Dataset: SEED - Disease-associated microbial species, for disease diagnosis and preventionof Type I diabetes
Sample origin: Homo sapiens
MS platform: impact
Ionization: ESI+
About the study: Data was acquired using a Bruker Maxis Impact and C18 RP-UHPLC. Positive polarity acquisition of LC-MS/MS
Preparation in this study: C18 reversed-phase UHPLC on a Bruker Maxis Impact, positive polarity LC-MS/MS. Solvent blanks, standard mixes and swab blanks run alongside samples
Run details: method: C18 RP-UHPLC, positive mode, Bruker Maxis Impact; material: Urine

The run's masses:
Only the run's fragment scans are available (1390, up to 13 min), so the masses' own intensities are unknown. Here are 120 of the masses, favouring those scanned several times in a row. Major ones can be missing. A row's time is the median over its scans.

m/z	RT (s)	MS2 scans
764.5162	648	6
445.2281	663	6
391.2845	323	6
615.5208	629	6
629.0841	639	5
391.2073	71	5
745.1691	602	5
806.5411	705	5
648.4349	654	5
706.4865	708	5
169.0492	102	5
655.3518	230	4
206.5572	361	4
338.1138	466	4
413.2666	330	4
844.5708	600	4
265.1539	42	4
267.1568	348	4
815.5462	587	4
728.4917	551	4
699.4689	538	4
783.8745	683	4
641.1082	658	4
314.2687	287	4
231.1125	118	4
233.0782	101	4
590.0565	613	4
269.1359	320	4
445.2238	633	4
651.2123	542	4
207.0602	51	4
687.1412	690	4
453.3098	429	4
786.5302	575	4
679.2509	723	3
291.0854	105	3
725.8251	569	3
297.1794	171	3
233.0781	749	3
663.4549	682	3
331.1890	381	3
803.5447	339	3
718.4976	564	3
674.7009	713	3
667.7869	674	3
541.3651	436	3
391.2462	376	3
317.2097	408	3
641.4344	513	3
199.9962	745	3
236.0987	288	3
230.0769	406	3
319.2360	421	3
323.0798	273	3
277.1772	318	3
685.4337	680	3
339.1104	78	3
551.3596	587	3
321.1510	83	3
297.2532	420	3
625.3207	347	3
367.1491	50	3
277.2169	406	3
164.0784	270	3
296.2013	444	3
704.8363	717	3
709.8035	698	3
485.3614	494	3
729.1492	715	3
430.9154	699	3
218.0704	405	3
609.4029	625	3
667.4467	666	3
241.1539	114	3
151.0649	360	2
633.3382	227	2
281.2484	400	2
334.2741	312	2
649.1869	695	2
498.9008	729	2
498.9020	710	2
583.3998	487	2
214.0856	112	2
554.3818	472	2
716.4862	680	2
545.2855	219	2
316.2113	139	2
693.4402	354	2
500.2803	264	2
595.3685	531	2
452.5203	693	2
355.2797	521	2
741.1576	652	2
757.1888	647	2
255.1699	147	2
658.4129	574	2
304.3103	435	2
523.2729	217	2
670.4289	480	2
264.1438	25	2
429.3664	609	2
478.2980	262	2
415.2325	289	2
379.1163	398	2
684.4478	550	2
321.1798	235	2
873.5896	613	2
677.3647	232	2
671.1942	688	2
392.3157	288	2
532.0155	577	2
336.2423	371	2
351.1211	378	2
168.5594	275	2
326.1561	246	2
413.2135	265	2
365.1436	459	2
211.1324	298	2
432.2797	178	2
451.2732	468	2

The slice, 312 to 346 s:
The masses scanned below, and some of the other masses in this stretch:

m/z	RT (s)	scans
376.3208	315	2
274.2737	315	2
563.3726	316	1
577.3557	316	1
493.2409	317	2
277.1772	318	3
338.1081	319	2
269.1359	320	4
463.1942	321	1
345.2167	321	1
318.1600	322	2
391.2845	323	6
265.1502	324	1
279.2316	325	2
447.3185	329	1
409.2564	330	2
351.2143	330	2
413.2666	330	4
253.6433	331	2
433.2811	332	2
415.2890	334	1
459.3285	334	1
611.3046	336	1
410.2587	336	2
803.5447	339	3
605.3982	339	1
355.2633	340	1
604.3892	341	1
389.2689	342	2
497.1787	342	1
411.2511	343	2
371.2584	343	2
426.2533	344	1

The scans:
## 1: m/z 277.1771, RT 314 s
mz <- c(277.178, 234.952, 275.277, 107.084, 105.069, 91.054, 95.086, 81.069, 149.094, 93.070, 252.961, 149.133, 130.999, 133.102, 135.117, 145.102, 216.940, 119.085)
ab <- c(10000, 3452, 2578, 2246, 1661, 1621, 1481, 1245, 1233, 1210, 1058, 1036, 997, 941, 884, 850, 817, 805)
Best ion formula, uncertain: C15H26NaO3+.

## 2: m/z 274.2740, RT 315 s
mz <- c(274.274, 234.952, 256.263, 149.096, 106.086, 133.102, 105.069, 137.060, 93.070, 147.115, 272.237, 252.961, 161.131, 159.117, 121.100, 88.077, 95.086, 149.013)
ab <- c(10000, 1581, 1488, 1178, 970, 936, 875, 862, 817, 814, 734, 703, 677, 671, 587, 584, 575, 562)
Best ion formula, uncertain: C16H36NO2+.

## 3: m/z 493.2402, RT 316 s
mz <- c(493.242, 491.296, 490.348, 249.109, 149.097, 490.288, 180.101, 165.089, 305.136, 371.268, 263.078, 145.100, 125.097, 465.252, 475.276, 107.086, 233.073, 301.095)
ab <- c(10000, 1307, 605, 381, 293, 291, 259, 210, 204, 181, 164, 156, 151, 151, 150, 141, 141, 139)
Best ion formula, uncertain: C24H38NaO9+. This scan alone may not settle the call.

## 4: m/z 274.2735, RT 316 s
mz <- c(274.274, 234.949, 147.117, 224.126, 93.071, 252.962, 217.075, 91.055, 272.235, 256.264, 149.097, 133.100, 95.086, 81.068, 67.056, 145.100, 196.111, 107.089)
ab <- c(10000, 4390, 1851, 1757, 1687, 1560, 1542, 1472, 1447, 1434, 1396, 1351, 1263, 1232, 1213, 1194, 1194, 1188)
Best ion formula, uncertain: C16H36NO2+. This scan alone may not settle the call.

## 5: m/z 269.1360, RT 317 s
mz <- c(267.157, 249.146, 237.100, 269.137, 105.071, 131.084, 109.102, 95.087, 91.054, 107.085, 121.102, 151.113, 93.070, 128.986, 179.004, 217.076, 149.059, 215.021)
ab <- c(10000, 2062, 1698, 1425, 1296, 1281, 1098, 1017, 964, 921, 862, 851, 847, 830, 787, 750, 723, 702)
Low-mass fragments fit 109.102 C8H13+, 107.085 C8H11+, 105.071 C8H9+, 93.070 C7H9+, 91.054 C7H7+. No confident formula. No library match.

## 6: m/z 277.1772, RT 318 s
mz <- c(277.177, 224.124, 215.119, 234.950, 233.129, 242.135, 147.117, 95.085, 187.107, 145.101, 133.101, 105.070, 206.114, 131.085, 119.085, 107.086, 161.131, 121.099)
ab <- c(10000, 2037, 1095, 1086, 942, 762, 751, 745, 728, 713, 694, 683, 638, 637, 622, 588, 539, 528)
C15H26NaO3+; most likely C15H26O3 as [M+Na]+. No structure assigned.

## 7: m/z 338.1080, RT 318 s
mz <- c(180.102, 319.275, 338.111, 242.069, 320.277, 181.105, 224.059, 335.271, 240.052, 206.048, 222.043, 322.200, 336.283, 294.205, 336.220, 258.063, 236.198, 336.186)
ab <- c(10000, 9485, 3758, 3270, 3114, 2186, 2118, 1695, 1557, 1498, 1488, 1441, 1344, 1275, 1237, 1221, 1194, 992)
No confident formula. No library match.

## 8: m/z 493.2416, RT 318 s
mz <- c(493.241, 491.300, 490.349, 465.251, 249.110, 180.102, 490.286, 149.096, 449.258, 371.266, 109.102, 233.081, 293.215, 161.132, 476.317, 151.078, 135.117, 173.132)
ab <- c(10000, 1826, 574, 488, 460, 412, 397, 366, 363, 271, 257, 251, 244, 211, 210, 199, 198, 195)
Best ion formula, uncertain: C24H38NaO9+. This scan alone may not settle the call.

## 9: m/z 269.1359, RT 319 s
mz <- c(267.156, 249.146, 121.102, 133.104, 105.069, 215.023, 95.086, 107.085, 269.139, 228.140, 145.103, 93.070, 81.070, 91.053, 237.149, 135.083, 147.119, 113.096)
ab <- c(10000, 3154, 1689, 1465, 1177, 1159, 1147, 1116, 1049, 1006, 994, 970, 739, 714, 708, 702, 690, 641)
Low-mass fragments fit 107.085 C8H11+, 105.069 C8H9+, 95.086 C7H11+, 93.070 C7H9+, 81.070 C6H9+. No confident formula. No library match.

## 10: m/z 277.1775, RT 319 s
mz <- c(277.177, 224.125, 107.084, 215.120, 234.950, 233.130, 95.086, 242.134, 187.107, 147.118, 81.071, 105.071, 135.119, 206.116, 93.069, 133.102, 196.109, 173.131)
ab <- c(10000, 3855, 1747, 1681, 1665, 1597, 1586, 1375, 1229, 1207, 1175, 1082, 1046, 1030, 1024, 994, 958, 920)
C15H26NaO3+; most likely C15H26O3 as [M+Na]+. No structure assigned.

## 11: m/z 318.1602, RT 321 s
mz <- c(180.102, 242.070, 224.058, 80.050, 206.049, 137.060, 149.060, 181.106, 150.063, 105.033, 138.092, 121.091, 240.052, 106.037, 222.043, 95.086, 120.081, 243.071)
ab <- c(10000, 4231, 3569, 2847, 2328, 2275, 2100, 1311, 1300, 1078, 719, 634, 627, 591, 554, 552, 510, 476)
Low-mass fragments fit 138.092 C8H12NO+, 120.081 C8H10N+, 95.086 C7H11+, 80.050 C5H6N+. No confident formula. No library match.

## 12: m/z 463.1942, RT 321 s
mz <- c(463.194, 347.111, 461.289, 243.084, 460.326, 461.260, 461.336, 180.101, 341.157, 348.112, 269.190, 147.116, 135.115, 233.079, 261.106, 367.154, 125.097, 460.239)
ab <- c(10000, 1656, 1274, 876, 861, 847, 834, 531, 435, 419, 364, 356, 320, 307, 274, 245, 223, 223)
Best ion formula, uncertain: C22H32NaO9+. This scan alone may not settle the call.

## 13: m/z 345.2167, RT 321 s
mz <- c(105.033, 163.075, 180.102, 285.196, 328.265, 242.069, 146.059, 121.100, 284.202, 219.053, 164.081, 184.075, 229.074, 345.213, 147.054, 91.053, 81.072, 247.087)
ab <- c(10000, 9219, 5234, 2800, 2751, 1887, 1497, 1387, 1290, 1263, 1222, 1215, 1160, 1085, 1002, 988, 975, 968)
C20H29N2O3+; most likely C20H28N2O3 as [M+H]+. No structure assigned. Estimated probability 0.72.
Peak assignments:
  91.053 C7H7+
  105.033 C7H5O+
  121.100 C9H13+
  146.059 C9H8NO+
  147.054 C8H7N2O+
  163.075 C10H11O2+
  180.102 C10H14NO2+
  184.075 C12H10NO+
  229.074 C13H11NO3+•
  284.202 C19H26NO+
  285.196 C18H25N2O+
  345.213 C20H29N2O3+ (precursor)

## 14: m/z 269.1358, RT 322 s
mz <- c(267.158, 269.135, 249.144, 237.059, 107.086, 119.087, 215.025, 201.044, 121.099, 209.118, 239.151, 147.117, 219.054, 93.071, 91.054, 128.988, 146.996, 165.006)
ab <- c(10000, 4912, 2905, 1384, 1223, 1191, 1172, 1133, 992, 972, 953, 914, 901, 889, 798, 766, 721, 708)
Low-mass fragments fit 107.086 C8H11+, 91.054 C7H7+. No confident formula. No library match.

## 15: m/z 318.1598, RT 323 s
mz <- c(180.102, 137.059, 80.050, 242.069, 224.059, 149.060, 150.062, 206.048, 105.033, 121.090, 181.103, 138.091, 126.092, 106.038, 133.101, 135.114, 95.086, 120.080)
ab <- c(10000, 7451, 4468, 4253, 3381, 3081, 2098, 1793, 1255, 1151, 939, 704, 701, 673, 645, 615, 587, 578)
Low-mass fragments fit 133.101 C10H13+, 126.092 C7H12NO+, 120.080 C8H10N+, 95.086 C7H11+, 80.050 C5H6N+. No confident formula. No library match.

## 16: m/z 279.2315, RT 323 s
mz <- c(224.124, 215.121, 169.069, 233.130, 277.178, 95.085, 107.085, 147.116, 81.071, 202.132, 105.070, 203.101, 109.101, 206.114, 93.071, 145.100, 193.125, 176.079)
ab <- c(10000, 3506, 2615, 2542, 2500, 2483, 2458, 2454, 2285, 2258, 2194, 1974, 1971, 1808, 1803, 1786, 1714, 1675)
Best ion formula, uncertain: C18H31O2+. Some main peaks are unassigned, so the spectrum may be mixed.

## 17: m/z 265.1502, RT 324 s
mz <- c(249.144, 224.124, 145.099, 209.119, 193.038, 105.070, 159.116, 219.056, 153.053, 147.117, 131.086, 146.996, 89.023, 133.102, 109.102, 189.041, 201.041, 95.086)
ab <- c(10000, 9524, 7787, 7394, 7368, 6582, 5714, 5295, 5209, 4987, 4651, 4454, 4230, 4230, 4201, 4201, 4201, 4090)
No confident formula. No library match.

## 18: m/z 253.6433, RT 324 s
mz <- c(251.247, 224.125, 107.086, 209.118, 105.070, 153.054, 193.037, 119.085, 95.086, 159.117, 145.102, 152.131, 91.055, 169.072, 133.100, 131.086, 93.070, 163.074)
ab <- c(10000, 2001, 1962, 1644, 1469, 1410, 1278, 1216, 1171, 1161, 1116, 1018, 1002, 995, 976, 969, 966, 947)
No confident formula. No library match.

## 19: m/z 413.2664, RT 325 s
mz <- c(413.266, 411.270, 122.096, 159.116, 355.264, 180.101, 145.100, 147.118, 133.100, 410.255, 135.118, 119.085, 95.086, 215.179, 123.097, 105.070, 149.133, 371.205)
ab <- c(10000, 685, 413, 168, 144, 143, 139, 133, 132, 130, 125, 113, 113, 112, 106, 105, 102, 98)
C24H38NaO4+; most likely C24H38O4 as [M+Na]+. No structure assigned.

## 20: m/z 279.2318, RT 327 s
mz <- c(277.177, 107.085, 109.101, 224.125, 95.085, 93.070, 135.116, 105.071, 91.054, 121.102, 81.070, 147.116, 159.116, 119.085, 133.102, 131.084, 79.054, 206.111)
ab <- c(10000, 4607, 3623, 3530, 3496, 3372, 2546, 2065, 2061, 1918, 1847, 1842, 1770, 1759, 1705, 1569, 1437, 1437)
The ion is C18H31O2+. Estimated probability 0.98.
Peak assignments:
  79.054 C6H7+
  81.070 C6H9+
  91.054 C7H7+
  93.070 C7H9+
  95.085 C7H11+
  107.085 C8H11+
  109.101 C8H13+
  119.085 C9H11+
  121.102 C9H13+
  131.084 C10H11+
  133.102 C10H13+
  135.116 C10H15+
  147.116 C11H15+

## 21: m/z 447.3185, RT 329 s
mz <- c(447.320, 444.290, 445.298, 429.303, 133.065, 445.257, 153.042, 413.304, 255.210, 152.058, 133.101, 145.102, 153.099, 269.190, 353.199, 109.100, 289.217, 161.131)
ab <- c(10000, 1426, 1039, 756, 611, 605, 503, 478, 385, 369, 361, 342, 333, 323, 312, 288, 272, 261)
Low-mass fragments fit 133.101 C10H13+, 109.100 C8H13+. No confident formula. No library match.

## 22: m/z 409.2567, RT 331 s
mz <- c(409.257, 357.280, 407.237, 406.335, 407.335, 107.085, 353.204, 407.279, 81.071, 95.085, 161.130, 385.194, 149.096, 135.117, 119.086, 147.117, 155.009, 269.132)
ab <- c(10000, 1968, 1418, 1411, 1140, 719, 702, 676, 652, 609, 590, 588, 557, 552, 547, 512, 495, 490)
Low-mass fragments fit 149.096 C10H13O+, 147.117 C11H15+, 135.117 C10H15+, 119.086 C9H11+, 107.085 C8H11+, 95.085 C7H11+, 81.071 C6H9+. No confident formula. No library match.

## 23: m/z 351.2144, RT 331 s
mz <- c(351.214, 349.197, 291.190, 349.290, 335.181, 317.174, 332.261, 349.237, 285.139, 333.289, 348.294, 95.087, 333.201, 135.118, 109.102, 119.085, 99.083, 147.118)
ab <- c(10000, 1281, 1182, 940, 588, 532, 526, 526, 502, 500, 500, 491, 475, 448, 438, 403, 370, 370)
Best ion formula, uncertain: C20H31O5+. This scan alone may not settle the call.

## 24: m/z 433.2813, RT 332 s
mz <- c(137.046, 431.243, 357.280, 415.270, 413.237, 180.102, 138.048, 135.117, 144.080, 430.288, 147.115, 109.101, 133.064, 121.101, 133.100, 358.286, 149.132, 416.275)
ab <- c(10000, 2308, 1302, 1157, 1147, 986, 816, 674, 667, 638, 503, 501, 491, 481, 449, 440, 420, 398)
Losses from the precursor: H2O to 415.270. Low-mass fragments fit 144.080 C10H10N+, 135.117 C10H15+, 109.101 C8H13+. Formula candidates: C23H37N4O4+ 0.13. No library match.

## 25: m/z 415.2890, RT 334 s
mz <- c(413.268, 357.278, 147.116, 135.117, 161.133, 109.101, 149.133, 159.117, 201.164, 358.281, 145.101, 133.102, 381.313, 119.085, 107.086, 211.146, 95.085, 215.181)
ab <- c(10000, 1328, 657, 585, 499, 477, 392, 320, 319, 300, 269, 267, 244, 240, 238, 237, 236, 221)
Low-mass fragments fit 147.116 C11H15+, 135.117 C10H15+. No confident formula. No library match.

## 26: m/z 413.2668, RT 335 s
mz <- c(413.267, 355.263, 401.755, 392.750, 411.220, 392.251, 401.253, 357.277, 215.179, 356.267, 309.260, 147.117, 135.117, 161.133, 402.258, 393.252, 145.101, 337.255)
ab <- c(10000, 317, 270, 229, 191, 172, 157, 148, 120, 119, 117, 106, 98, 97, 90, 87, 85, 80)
Tentatively 12-Ketolithocholic acid, CC(CCC(=O)O)C1CCC2C3CCC4CC(O)CCC4(C)C3CC(=O)C12C (C24H38O4, [M+Na]+). Estimated probability 0.54.
Peak assignments:
  135.117 C10H15+
  145.101 C11H13+
  147.117 C11H15+
  161.133 C12H17+
  215.179 C16H23+
  355.263 C24H35O2+
  413.267 C24H38NaO4+ (precursor)
Ranked candidates for C24H38O4 [M+Na]+:
  12-Ketolithocholic acid, CC(CCC(=O)O)C1CCC2C3CCC4CC(O)CCC4(C)C3CC(=O)C12C: 0.54
  3a,7k-chenodeoxy-cholic-acid, CC(CCC(=O)O)C1CCC2C3C(=O)CC4CC(O)CCC4(C)C3CCC12C: 0.11
  7beta-Hydroxy-12-oxo-5beta-cholan-24-oic Acid, CC(CCC(=O)O)C1CCC2C3C(O)CC4CCCCC4(C)C3CC(=O)C12C: 0.04
  not listed: 0.31

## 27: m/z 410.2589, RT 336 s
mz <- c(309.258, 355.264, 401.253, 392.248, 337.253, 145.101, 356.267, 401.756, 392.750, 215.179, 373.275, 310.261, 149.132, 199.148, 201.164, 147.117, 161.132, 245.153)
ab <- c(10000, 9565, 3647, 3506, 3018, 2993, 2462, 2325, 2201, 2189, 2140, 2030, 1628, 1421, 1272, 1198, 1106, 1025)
Losses from the precursor: H2O to 392.248. Low-mass fragments fit 161.132 C12H17+, 149.132 C11H17+, 147.117 C11H15+, 145.101 C11H13+. No confident formula. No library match.

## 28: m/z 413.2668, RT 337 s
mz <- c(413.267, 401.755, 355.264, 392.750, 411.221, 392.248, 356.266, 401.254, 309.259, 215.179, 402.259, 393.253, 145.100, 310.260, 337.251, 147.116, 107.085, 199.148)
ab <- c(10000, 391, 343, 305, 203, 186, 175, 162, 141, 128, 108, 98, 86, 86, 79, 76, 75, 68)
The ion is C24H38NaO4+. Estimated probability 0.95.
Peak assignments:
  107.085 C8H11+
  145.100 C11H13+
  147.116 C11H15+
  199.148 C15H19+
  215.179 C16H23+
  309.259 C23H33+
  355.264 C24H35O2+
  356.266 C22H37NaO2+•
  413.267 C24H38NaO4+ (precursor)

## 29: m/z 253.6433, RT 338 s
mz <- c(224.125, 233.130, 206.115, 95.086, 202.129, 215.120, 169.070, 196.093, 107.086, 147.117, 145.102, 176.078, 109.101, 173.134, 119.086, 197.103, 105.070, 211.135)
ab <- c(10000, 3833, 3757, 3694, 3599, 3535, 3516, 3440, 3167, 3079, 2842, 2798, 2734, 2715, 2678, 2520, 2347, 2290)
No confident formula. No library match.

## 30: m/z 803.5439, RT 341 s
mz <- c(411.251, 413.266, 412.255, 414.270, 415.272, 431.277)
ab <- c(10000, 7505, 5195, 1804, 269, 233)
Best ion formula, uncertain: C48H76NaO8+. This scan alone may not settle the call. Estimated probability 0.90.

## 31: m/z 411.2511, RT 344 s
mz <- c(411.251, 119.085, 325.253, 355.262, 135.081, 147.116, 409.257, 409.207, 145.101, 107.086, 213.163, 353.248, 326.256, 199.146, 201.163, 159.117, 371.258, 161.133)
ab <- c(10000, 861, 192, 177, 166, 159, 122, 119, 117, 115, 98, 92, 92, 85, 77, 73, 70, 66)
Tentatively 3,12-Diketocholanic acid, CC(CCC(=O)O)C1CCC2C3CCC4CC(=O)CCC4(C)C3CC(=O)C12C or a related isomer (C24H36O4, [M+Na]+). This scan alone may not settle the call. Estimated probability 0.50.
Peak assignments:
  107.086 C8H11+
  119.085 C9H11+
  135.081 C9H11O+
  145.101 C11H13+
  147.116 C11H15+
  159.117 C12H15+
  201.163 C15H21+
  213.163 C16H21+
  325.253 C23H33O+
  353.248 C24H33O2+
  371.258 C24H35O3+
  411.251 C24H36NaO4+ (precursor)
Ranked candidates for C24H36O4 [M+Na]+:
  3,12-Diketocholanic acid, CC(CCC(=O)O)C1CCC2C3CCC4CC(=O)CCC4(C)C3CC(=O)C12C: 0.36
  3,7-Diketocholanic acid, CC(CCC(=O)O)C1CCC2C3C(=O)CC4CC(=O)CCC4(C)C3CCC12C: 0.05
  not listed: 0.59

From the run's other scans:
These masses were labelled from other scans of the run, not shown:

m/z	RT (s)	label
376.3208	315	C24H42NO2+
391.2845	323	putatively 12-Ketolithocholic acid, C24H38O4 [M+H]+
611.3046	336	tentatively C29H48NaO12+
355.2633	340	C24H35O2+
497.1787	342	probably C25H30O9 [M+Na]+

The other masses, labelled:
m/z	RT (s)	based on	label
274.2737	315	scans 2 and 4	tentatively C16H36NO2+
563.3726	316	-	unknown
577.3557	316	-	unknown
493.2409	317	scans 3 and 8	tentatively C24H38NaO9+
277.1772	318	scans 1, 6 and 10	probably C15H26O3 [M+Na]+
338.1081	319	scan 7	unknown
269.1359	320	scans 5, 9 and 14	unknown
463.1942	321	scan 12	tentatively C22H32NaO9+
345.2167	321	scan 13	probably C20H28N2O3 [M+H]+
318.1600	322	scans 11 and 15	unknown
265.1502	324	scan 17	unknown
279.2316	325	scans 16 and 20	tentatively C18H31O2+ (the spectrum may be mixed)
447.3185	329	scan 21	unknown
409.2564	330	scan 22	unknown
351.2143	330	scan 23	tentatively C20H31O5+
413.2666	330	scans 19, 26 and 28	tentatively 12-Ketolithocholic acid, C24H38O4 [M+Na]+
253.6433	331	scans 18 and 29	unknown
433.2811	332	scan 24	unknown
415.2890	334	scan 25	unknown
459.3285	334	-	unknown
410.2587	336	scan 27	unknown
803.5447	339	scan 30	tentatively C48H76NaO8+
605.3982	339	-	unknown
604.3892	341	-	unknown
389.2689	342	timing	probably [M+H]+ of the molecule that gives 411.2511 (tentatively 3,12-Diketocholanic acid or an isomer)
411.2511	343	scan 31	tentatively 3,12-Diketocholanic acid or an isomer, C24H36O4 [M+Na]+
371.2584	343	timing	probably [M+H-H2O]+ of the molecule that gives 411.2511 (tentatively 3,12-Diketocholanic acid or an isomer)
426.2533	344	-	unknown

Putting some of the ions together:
- At 343 s, 3 masses probably come from one molecule, tentatively 3,12-Diketocholanic acid or an isomer (C24H36O4): 411.2511 [M+Na]+, 389.2689 [M+H]+ and 371.2584 [M+H-H2O]+.